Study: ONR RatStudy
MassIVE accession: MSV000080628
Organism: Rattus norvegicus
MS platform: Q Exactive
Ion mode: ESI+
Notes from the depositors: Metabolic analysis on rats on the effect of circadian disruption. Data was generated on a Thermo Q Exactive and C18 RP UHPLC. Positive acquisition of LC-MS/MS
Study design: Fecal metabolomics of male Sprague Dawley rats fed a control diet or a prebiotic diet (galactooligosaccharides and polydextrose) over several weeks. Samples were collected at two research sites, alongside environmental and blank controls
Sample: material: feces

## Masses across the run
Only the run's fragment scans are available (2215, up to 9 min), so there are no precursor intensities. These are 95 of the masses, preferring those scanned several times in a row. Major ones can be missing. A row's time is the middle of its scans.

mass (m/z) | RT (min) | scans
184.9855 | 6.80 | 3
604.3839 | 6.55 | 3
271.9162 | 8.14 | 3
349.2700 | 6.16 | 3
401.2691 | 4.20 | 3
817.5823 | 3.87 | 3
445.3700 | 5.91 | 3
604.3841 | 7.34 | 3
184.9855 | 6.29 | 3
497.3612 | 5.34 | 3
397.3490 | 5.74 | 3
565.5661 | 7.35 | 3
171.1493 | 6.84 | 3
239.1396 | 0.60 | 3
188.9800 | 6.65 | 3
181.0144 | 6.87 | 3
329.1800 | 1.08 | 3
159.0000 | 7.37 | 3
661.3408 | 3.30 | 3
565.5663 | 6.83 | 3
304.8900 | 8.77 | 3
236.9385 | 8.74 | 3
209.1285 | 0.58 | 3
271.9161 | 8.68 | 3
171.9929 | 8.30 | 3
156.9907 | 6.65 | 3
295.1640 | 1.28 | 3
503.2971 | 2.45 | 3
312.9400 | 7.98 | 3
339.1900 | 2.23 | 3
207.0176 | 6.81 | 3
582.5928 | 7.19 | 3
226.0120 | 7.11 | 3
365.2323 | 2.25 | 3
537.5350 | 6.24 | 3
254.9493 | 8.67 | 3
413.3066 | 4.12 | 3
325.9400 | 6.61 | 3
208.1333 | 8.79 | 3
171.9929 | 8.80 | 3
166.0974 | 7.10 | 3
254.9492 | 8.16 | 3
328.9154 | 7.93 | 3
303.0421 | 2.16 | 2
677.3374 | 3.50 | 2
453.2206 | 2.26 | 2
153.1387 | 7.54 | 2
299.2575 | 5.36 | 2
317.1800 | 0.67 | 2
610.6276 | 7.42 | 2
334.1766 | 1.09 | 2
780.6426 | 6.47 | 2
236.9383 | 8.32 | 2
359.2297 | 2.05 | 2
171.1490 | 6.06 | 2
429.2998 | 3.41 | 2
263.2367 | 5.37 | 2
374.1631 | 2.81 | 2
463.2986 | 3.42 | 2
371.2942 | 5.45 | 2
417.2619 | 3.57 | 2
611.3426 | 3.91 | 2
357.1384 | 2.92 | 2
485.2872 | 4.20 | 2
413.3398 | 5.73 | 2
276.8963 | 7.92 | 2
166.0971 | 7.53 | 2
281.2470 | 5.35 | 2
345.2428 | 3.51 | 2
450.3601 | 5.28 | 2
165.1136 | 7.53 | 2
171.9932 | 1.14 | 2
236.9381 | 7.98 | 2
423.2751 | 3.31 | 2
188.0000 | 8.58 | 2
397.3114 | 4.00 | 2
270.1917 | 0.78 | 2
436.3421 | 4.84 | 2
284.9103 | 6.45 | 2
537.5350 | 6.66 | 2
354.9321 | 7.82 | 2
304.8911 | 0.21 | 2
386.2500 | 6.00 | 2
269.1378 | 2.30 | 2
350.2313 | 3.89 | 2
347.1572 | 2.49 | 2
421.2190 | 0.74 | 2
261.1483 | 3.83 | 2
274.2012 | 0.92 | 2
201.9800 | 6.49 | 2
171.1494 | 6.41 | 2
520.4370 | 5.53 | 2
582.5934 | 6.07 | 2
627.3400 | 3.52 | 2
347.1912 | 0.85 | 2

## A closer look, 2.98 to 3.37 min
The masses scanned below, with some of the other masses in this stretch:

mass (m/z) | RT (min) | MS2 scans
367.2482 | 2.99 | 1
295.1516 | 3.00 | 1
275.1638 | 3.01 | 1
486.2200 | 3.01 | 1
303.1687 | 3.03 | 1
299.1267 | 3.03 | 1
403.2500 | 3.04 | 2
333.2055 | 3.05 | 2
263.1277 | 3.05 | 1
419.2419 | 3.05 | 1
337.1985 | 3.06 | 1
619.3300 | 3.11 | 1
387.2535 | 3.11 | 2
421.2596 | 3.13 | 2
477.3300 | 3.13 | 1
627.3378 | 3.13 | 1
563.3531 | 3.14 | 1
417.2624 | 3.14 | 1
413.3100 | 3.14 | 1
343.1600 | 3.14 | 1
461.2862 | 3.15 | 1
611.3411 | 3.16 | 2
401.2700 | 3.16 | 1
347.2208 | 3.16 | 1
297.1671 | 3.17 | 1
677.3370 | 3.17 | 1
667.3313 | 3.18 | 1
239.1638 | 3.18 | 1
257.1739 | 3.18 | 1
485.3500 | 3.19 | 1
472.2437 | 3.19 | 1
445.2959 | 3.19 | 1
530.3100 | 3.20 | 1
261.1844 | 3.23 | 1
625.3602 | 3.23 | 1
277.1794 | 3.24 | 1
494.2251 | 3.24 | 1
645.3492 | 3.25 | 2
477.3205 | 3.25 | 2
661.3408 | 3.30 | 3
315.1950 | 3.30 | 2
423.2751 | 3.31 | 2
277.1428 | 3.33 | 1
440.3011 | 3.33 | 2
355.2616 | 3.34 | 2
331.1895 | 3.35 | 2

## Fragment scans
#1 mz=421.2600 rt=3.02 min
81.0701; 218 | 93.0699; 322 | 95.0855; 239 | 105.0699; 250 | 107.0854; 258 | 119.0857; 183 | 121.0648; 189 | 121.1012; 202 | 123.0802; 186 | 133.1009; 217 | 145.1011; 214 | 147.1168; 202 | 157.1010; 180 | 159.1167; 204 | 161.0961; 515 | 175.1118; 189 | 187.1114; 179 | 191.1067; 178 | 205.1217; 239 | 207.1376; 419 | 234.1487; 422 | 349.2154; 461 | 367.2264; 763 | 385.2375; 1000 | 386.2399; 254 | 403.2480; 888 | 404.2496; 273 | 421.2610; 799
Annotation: Ion formula probably C24H37O6+.
Peaks: 421.2610 = precursor; 403.2480 = C24H35O5+ loss of H2O; 385.2375 = C24H33O4+ loss of 2 H2O; 367.2264 = C24H31O3+ loss of 3 H2O; 349.2154 = C24H29O2+; 207.1376 = C13H19O2+; 205.1217 = C13H17O2+; 191.1067 = C12H15O2+; 187.1114 = C13H15O+; 175.1118 = C12H15O+; 161.0961 = C11H13O+; 159.1167 = C12H15+; 157.1010 = C12H13+; 147.1168 = C11H15+; 145.1011 = C11H13+; 133.1009 = C10H13+; 123.0802 = C8H11O+; 121.0648 = C8H9O+; 119.0857 = C9H11+; 107.0854 = C8H11+; 105.0699 = C8H9+; 95.0855 = C7H11+; 93.0699 = C7H9+; 81.0701 = C6H9+

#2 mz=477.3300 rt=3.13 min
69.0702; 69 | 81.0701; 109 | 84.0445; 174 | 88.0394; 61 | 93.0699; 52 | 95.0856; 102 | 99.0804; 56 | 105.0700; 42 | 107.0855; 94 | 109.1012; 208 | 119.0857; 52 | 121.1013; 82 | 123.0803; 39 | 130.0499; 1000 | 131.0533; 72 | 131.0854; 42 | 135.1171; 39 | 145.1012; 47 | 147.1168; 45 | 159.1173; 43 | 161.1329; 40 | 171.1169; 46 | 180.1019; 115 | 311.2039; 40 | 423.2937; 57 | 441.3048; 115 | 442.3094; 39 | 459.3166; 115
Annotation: Low-mass fragments fit 130.0499 C5H8NO3+, 119.0857 C9H11+, 109.1012 C8H13+, 107.0855 C8H11+, 95.0856 C7H11+, 93.0699 C7H9+, 88.0394 C3H6NO2+, 84.0445 C4H6NO+, 81.0701 C6H9+, 69.0702 C5H9+. Commonly read as 84.0445 (glutamate or glutamine fragment), though other structures fit. Formula: undetermined. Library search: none. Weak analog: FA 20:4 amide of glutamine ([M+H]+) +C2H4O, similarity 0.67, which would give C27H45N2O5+.

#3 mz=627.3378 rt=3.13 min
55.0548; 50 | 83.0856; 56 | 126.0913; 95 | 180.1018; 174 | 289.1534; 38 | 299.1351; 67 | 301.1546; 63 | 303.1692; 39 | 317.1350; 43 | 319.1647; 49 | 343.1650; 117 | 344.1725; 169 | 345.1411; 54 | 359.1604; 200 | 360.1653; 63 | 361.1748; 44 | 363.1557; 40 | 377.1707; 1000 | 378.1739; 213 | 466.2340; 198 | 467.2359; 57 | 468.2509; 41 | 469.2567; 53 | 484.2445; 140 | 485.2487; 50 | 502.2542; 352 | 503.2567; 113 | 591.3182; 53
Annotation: Ion formula probably C33H47N4O8+.
Peaks: 591.3182 = C33H43N4O6+ loss of 2 H2O; 502.2542 = C26H36N3O7+ loss of C7H11NO; 484.2445 = C26H34N3O6+ loss of C7H13NO2; 466.2340 = C26H32N3O5+ loss of C7H15NO3; 377.1707 = C19H25N2O6+; 361.1748 = C19H25N2O5+; 359.1604 = C19H23N2O5+; 345.1411 = C13H21N4O7+; 343.1650 = C19H23N2O4+; 319.1647 = C17H23N2O4+; 317.1350 = C13H21N2O7+; 301.1546 = C17H21N2O3+; 299.1351 = C12H19N4O5+; 180.1018 = C10H14NO2+; 126.0913 = C7H12NO+; 83.0856 = C6H11+; 55.0548 = C4H7+

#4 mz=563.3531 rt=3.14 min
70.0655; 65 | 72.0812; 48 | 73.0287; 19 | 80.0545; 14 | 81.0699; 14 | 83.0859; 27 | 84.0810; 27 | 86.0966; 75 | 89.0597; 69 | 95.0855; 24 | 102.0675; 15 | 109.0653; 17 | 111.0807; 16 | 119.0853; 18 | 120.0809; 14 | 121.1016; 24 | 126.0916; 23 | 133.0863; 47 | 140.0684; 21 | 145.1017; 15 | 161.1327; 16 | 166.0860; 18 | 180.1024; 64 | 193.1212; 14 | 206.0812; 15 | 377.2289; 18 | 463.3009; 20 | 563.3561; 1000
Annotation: Low-mass fragments fit 161.1327 C12H17+, 145.1017 C11H13+, 133.0863 C6H13O3+, 120.0809 C8H10N+, 119.0853 C9H11+, 111.0807 C7H11O+, 109.0653 C7H9O+, 95.0855 C7H11+, 89.0597 C4H9O2+, 86.0966 C5H12N+, 84.0810 C5H10N+, 83.0859 C6H11+, 81.0699 C6H9+, 73.0287 C3H5O2+, 72.0812 C4H10N+, 70.0655 C4H8N+. Commonly read as 133.0863 (polyethylene glycol unit), 120.0809 (phenylalanine immonium), 89.0597 (polyethylene glycol unit), though other structures fit. Candidate ion formulas, none certain: C27H51N2O10+, score 0.15. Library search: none.

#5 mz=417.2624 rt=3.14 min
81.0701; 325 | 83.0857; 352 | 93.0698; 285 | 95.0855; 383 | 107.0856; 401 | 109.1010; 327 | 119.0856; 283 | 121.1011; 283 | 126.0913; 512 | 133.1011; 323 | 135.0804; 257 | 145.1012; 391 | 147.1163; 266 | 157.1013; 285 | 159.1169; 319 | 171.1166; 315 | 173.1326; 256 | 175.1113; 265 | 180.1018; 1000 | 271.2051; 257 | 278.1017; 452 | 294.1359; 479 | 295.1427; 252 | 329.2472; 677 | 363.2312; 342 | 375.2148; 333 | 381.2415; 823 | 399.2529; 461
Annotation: Ion formula C25H37O5+; adduct and structure open.
Peaks: 399.2529 = C25H35O4+ loss of H2O; 381.2415 = C25H33O3+ loss of 2 H2O; 375.2148 = C22H31O5+ loss of C3H6; 363.2312 = C25H31O2+ loss of 3 H2O; 329.2472 = C22H33O2+ loss of C3H4O3; 271.2051 = C19H27O+ loss of C6H10O4; 175.1113 = C12H15O+; 173.1326 = C13H17+; 171.1166 = C13H15+; 159.1169 = C12H15+; 157.1013 = C12H13+; 147.1163 = C11H15+; 145.1012 = C11H13+; 135.0804 = C9H11O+; 133.1011 = C10H13+; 119.0856 = C9H11+; 109.1010 = C8H13+; 107.0856 = C8H11+; 95.0855 = C7H11+; 93.0698 = C7H9+; 83.0857 = C6H11+; 81.0701 = C6H9+

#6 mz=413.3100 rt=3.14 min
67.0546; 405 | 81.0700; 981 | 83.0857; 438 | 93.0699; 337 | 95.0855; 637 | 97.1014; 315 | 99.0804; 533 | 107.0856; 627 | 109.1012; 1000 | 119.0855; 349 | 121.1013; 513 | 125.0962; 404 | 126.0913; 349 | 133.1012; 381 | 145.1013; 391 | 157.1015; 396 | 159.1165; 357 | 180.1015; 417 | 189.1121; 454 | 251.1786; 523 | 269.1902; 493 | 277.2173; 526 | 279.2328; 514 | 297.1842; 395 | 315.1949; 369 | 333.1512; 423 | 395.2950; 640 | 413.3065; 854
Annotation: Low-mass fragments fit 159.1165 C12H15+, 157.1015 C12H13+, 145.1013 C11H13+, 133.1012 C10H13+, 119.0855 C9H11+, 109.1012 C8H13+, 107.0856 C8H11+, 97.1014 C7H13+, 95.0855 C7H11+, 93.0699 C7H9+, 83.0857 C6H11+, 81.0700 C6H9+, 67.0546 C5H7+. Formula: undetermined. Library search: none.

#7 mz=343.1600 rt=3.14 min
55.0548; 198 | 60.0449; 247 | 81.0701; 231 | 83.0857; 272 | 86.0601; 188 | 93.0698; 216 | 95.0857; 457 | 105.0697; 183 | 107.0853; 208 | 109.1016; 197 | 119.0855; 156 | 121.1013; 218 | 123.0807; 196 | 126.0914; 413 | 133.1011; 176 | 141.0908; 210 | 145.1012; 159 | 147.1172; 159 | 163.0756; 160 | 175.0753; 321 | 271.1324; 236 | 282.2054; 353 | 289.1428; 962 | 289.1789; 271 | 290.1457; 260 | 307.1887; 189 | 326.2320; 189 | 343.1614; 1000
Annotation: Low-mass fragments fit 133.1011 C10H13+, 119.0855 C9H11+, 109.1016 C8H13+, 107.0853 C8H11+, 105.0697 C8H9+, 95.0857 C7H11+, 93.0698 C7H9+, 86.0601 C4H8NO+, 83.0857 C6H11+, 81.0701 C6H9+, 60.0449 C2H6NO+, 55.0548 C4H7+. Formula: undetermined. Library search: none.

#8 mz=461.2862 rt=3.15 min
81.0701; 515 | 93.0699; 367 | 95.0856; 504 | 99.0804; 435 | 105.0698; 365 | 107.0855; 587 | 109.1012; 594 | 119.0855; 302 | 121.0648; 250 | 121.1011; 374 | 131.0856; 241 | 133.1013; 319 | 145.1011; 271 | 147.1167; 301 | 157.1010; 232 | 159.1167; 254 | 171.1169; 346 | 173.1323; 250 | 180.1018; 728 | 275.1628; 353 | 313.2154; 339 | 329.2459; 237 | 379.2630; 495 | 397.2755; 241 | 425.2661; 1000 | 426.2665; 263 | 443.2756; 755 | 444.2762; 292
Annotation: Ion formula probably C27H41O6+. A better scan would help confirm this.
Peaks: 425.2661 = C27H37O4+ loss of 2 H2O; 397.2755 = C26H37O3+ loss of CH2O2 + H2O; 379.2630 = C26H35O2+; 329.2459 = C22H33O2+ loss of C5H8O4; 313.2154 = C21H29O2+ loss of C6H12O4; 275.1628 = C17H23O3+ loss of C10H18O3; 173.1323 = C13H17+; 171.1169 = C13H15+; 159.1167 = C12H15+; 157.1010 = C12H13+; 147.1167 = C11H15+; 145.1011 = C11H13+; 133.1013 = C10H13+; 131.0856 = C10H11+; 121.0648 = C8H9O+; 119.0855 = C9H11+; 109.1012 = C8H13+; 107.0855 = C8H11+; 105.0698 = C8H9+; 99.0804 = C6H11O+; 95.0856 = C7H11+; 93.0699 = C7H9+; 81.0701 = C6H9+
Ranked candidates for C27H40O6 [M+H]+: 14% Lucidenic acid N, CC(CCC(=O)O)C1CC(=O)C2(C)C3=C(C(=O)CC12C)C1(C)CCC(O)C(C)(C)C1CC3O; 4% CC1CCC2(OC1)OC1CC3C4CCC5CC(=O)OCCC5(C)C4CC(=O)OC3(C)C1C2C; 82% other

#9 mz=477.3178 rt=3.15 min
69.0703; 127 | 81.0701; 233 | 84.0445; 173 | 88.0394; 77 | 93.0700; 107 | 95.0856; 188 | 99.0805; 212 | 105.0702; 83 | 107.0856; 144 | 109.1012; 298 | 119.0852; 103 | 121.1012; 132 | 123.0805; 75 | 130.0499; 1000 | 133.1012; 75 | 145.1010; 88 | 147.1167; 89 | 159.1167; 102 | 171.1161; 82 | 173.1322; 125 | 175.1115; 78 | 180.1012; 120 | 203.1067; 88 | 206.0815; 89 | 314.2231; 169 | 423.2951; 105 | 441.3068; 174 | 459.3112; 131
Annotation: Ion formula probably C28H45O6+. A better scan would help confirm this.
Peaks: 459.3112 = C28H43O5+ loss of H2O; 314.2231 = C21H30O2+•; 203.1067 = C13H15O2+; 175.1115 = C12H15O+; 173.1322 = C13H17+; 171.1161 = C13H15+; 159.1167 = C12H15+; 147.1167 = C11H15+; 145.1010 = C11H13+; 133.1012 = C10H13+; 123.0805 = C8H11O+; 119.0852 = C9H11+; 109.1012 = C8H13+; 107.0856 = C8H11+; 105.0702 = C8H9+; 99.0805 = C6H11O+; 95.0856 = C7H11+; 93.0700 = C7H9+; 81.0701 = C6H9+; 69.0703 = C5H9+

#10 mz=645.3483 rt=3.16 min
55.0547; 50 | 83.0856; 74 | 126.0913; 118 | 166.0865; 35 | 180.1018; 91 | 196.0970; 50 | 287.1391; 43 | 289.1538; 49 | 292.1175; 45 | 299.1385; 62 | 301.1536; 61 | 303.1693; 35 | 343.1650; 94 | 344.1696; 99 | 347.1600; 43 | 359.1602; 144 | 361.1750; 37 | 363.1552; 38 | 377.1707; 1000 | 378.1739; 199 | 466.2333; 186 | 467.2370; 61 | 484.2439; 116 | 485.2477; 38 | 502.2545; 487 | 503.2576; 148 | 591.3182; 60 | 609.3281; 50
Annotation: Ion C33H49N4O9+, likely [M+H]+ of C33H48N4O9; structure open.
Peaks: 609.3281 = C33H45N4O7+ loss of 2 H2O; 591.3182 = C33H43N4O6+ loss of 3 H2O; 502.2545 = C26H36N3O7+ loss of C7H13NO2; 484.2439 = C26H34N3O6+ loss of C7H15NO3; 466.2333 = C26H32N3O5+ loss of C7H17NO4; 377.1707 = C19H25N2O6+; 359.1602 = C19H23N2O5+; 347.1600 = C18H23N2O5+; 344.1696 = C16H26NO7+; 343.1650 = C19H23N2O4+; 301.1536 = C17H21N2O3+; 299.1385 = C17H19N2O3+; 292.1175 = C15H18NO5+; 289.1538 = C16H21N2O3+; 287.1391 = C16H19N2O3+; 196.0970 = C10H14NO3+; 180.1018 = C10H14NO2+; 126.0913 = C7H12NO+; 83.0856 = C6H11+; 55.0547 = C4H7+

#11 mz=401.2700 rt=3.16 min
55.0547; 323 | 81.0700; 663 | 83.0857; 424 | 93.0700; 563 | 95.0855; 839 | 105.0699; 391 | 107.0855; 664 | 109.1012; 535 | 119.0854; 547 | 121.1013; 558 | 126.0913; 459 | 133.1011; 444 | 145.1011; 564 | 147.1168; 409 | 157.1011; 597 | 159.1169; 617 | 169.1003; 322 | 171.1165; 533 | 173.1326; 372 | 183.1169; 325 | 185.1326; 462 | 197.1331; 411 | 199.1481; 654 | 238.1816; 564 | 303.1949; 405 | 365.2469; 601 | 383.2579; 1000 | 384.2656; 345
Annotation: Ion formula probably C25H37O4+.
Peaks: 384.2656 = C25H36O3+•; 383.2579 = C25H35O3+ loss of H2O; 365.2469 = C25H33O2+ loss of 2 H2O; 303.1949 = C19H27O3+ loss of C6H10O; 199.1481 = C15H19+; 197.1331 = C15H17+; 185.1326 = C14H17+; 183.1169 = C14H15+; 173.1326 = C13H17+; 171.1165 = C13H15+; 169.1003 = C13H13+; 159.1169 = C12H15+; 157.1011 = C12H13+; 147.1168 = C11H15+; 145.1011 = C11H13+; 133.1011 = C10H13+; 119.0854 = C9H11+; 109.1012 = C8H13+; 107.0855 = C8H11+; 105.0699 = C8H9+; 95.0855 = C7H11+; 93.0700 = C7H9+; 83.0857 = C6H11+; 81.0700 = C6H9+; 55.0547 = C4H7+
Ranked candidates for C25H36O4 [M+H]+: 24% Neocyclocitrinol C, CC(=CC(O)C(C)O)C1CCC2C3=CC(=O)C4CC(=CCC(O)C4)C3CCC12C; 14% Cyclocitrinol, CC(O)C=CC(C)(O)C1CCC2C3=CC(=O)C4CC(=CCC(O)C4)C3CCC21C; 4% CC(=O)CCC(C)C1CCC2C3C(=O)CC4CC(=O)CCC4(C)C3CC(=O)C12C; 58% other

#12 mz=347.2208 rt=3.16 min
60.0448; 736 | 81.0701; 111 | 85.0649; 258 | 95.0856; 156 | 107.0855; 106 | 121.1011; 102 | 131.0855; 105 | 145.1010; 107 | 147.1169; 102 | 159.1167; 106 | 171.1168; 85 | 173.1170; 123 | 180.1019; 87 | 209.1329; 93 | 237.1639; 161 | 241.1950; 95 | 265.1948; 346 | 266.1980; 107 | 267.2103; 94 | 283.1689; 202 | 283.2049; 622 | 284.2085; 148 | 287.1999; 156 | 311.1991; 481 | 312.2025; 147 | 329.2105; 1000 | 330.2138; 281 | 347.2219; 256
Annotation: Ion C21H31O4+, likely [M+H]+ of C21H30O4; structure open.
Peaks: 347.2219 = precursor; 329.2105 = C21H29O3+ loss of H2O; 311.1991 = C21H27O2+ loss of 2 H2O; 287.1999 = C19H27O2+ loss of C2H4O2; 283.2049 = C20H27O+ loss of CH2O2 + H2O; 283.1689 = C19H23O2+; 267.2103 = C20H27+ loss of CH4O4; 265.1948 = C20H25+; 241.1950 = C18H25+ loss of C3H6O4; 237.1639 = C18H21+; 173.1170 = C9H17O3+ loss of C12H14O; 171.1168 = C13H15+ loss of C8H16O4; 159.1167 = C12H15+ loss of C9H16O4; 147.1169 = C11H15+; 145.1010 = C11H13+; 131.0855 = C10H11+; 107.0855 = C8H11+; 95.0856 = C7H11+; 85.0649 = C5H9O+; 81.0701 = C6H9+

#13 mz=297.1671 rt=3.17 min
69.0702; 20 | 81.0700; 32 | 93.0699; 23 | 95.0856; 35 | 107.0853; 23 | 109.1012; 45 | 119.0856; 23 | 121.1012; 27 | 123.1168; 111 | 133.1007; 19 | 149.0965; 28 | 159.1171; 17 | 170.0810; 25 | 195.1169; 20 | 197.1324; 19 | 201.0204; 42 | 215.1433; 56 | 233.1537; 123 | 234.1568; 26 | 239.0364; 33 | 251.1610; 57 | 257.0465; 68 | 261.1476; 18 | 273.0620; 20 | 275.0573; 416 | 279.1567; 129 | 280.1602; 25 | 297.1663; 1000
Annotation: Ion formula probably C14H26NaO5+. A better scan would help confirm this.

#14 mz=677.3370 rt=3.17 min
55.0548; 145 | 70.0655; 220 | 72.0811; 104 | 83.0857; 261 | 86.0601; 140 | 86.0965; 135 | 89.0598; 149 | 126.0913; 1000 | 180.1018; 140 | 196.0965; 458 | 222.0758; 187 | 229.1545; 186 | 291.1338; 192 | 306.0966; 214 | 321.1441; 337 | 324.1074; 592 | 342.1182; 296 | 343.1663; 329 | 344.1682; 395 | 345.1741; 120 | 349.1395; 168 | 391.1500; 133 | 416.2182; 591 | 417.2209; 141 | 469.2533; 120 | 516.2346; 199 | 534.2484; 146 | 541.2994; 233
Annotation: Low-mass fragments fit 89.0598 C4H9O2+, 86.0965 C5H12N+, 86.0601 C4H8NO+, 83.0857 C6H11+, 72.0811 C4H10N+, 70.0655 C4H8N+, 55.0548 C4H7+. Commonly read as 70.0655 (proline immonium), though other structures fit. Formula: undetermined. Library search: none.

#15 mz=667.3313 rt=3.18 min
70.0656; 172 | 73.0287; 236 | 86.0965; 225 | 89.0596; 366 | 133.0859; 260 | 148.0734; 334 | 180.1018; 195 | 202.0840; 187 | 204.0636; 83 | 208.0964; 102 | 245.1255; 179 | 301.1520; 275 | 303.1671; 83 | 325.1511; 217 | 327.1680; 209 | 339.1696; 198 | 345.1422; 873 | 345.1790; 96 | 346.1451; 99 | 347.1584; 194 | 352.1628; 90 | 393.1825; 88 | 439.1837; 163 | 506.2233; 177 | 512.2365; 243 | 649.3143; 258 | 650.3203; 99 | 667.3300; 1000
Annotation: Elutes with scan 10, and the two masses fit one molecule, C33H48N4O9, as [M+H]+ there and [M+Na]+ here. The ion is then C33H48N4NaO9+.
Peaks: 667.3300 = precursor; 352.1628 = C18H23N3NaO3+; 208.0964 = C11H14NO3+; 204.0636 = C9H11NNaO3+; 202.0840 = C10H13NNaO2+; 180.1018 = C10H14NO2+; 148.0734 = C7H11NNaO+; 86.0965 = C5H12N+; 73.0287 = C3H5O2+; 70.0656 = C4H8N+

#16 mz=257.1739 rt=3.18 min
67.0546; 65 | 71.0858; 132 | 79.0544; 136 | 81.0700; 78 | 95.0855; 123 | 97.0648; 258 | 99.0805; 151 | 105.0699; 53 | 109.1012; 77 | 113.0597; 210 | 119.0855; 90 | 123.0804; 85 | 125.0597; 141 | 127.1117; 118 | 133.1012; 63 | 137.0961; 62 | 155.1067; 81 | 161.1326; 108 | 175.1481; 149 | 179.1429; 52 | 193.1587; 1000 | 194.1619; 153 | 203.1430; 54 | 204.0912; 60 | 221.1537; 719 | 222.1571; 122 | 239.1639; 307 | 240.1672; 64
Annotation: Ion formula C14H25O4+; adduct and structure open.
Peaks: 239.1639 = C14H23O3+ loss of H2O; 221.1537 = C14H21O2+ loss of 2 H2O; 203.1430 = C14H19O+ loss of 3 H2O; 193.1587 = C13H21O+ loss of CH2O2 + H2O; 179.1429 = C12H19O+ loss of C2H6O3; 175.1481 = C13H19+; 161.1326 = C12H17+; 155.1067 = C9H15O2+ loss of C5H10O2; 137.0961 = C9H13O+ loss of C5H12O3; 133.1012 = C10H13+; 127.1117 = C8H15O+ loss of C6H10O3; 125.0597 = C7H9O2+ loss of C7H16O2; 123.0804 = C8H11O+ loss of C6H14O3; 119.0855 = C9H11+; 113.0597 = C6H9O2+ loss of C8H16O2; 109.1012 = C8H13+ loss of C6H12O4; 105.0699 = C8H9+; 99.0805 = C6H11O+ loss of C8H14O3; 97.0648 = C6H9O+ loss of C8H16O3; 95.0855 = C7H11+ loss of C7H14O4; 81.0700 = C6H9+ loss of C8H16O4; 79.0544 = C6H7+ loss of C8H18O4; 71.0858 = C5H11+ loss of C9H14O4; 67.0546 = C5H7+ loss of C9H18O4

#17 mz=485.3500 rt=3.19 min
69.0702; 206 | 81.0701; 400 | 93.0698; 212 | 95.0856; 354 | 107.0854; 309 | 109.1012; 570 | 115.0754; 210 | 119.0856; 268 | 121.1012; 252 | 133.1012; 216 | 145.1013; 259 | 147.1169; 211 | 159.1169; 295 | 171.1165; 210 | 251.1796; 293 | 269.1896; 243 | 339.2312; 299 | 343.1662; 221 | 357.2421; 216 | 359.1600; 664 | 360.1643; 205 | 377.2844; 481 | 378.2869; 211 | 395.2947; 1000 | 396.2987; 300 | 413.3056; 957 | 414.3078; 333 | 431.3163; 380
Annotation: Ion formula probably C27H49O7+.
Peaks: 431.3163 = C27H43O4+ loss of 3 H2O; 413.3056 = C27H41O3+; 395.2947 = C27H39O2+; 251.1796 = C19H23+; 171.1165 = C13H15+; 159.1169 = C12H15+; 147.1169 = C11H15+; 145.1013 = C11H13+; 133.1012 = C10H13+; 119.0856 = C9H11+; 115.0754 = C6H11O2+; 109.1012 = C8H13+; 107.0854 = C8H11+; 95.0856 = C7H11+; 93.0698 = C7H9+; 81.0701 = C6H9+; 69.0702 = C5H9+

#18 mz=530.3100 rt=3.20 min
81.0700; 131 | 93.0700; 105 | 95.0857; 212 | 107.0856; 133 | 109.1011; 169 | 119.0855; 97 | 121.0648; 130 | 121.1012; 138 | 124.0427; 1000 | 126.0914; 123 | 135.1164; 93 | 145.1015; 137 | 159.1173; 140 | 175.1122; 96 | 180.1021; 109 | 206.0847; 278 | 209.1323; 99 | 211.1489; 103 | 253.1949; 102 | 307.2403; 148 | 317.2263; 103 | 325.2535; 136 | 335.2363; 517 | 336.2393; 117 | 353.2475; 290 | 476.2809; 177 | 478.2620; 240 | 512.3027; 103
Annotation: Precursor loses 3 H2O to 476.2809. Low-mass fragments fit 159.1173 C12H15+, 145.1015 C11H13+, 135.1164 C10H15+, 119.0855 C9H11+, 109.1011 C8H13+, 107.0856 C8H11+, 95.0857 C7H11+, 93.0700 C7H9+, 81.0700 C6H9+. Formula: undetermined. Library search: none.

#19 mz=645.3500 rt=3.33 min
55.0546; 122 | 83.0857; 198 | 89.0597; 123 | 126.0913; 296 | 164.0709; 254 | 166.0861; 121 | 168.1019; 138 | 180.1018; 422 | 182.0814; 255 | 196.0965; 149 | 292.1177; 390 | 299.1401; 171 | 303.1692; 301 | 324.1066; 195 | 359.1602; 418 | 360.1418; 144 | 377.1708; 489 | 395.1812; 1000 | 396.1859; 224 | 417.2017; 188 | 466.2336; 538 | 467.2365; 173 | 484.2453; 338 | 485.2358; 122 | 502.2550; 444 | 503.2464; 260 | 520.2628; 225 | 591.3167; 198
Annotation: Ion formula probably C33H49N4O9+. This ion alone may not settle the call.
Peaks: 591.3167 = C33H43N4O6+ loss of 3 H2O; 520.2628 = C26H38N3O8+ loss of C7H11NO; 502.2550 = C26H36N3O7+ loss of C7H13NO2; 485.2358 = C22H35N3O9+•; 466.2336 = C26H32N3O5+ loss of C7H17NO4; 417.2017 = C22H29N2O6+; 395.1812 = C19H27N2O7+; 377.1708 = C19H25N2O6+; 359.1602 = C19H23N2O5+; 324.1066 = C15H18NO7+; 303.1692 = C17H23N2O3+; 299.1401 = C17H19N2O3+; 292.1177 = C15H18NO5+; 196.0965 = C10H14NO3+; 182.0814 = C9H12NO3+; 180.1018 = C10H14NO2+; 168.1019 = C9H14NO2+; 166.0861 = C9H12NO2+; 164.0709 = C9H10NO2+; 126.0913 = C7H12NO+; 83.0857 = C6H11+; 55.0546 = C4H7+

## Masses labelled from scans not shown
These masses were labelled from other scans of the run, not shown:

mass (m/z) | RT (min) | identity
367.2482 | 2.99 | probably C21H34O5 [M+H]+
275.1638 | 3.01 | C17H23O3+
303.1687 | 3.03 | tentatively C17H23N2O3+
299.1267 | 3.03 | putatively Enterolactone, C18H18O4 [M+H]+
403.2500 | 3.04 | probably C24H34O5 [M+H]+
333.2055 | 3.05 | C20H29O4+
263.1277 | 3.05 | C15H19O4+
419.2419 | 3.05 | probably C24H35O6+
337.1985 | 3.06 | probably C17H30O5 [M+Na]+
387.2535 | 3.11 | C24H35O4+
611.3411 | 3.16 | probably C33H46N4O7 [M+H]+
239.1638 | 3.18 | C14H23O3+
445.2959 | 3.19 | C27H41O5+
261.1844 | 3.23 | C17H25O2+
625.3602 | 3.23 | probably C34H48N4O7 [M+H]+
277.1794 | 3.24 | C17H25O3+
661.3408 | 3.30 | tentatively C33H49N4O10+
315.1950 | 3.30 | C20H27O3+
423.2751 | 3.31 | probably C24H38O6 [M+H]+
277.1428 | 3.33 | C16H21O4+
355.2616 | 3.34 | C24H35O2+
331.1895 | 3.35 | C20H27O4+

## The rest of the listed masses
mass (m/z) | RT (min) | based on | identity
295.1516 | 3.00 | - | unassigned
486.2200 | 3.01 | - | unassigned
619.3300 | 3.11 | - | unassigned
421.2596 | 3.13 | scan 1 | tentatively C24H37O6+
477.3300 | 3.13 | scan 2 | unassigned
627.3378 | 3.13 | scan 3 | tentatively C33H47N4O8+
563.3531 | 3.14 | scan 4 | unassigned
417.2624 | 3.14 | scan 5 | C25H37O5+
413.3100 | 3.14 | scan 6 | unassigned
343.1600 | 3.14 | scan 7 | unassigned
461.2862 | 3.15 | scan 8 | tentatively C27H41O6+
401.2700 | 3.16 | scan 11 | tentatively C25H37O4+
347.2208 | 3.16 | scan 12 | probably C21H30O4 [M+H]+
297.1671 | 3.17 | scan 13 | tentatively C14H26NaO5+
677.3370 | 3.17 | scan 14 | unassigned
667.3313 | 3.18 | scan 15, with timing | probably [M+Na]+ of the molecule that gives 645.3492 (C33H48N4O9)
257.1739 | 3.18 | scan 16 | C14H25O4+
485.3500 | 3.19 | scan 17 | tentatively C27H49O7+
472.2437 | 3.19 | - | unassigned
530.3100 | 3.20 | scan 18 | unassigned
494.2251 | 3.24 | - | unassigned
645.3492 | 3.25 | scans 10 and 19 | probably C33H48N4O9 [M+H]+
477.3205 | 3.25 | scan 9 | tentatively C28H45O6+
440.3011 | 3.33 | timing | probably [M+NH4]+ of the molecule that gives 423.2751 (C24H38O6)

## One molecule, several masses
- At 3.25 min, 2 masses probably come from one molecule, C33H48N4O9: 645.3492 [M+H]+ and 667.3313 [M+Na]+.
- At 3.31 min, 2 masses probably come from one molecule, C24H38O6: 423.2751 [M+H]+ and 440.3011 [M+NH4]+.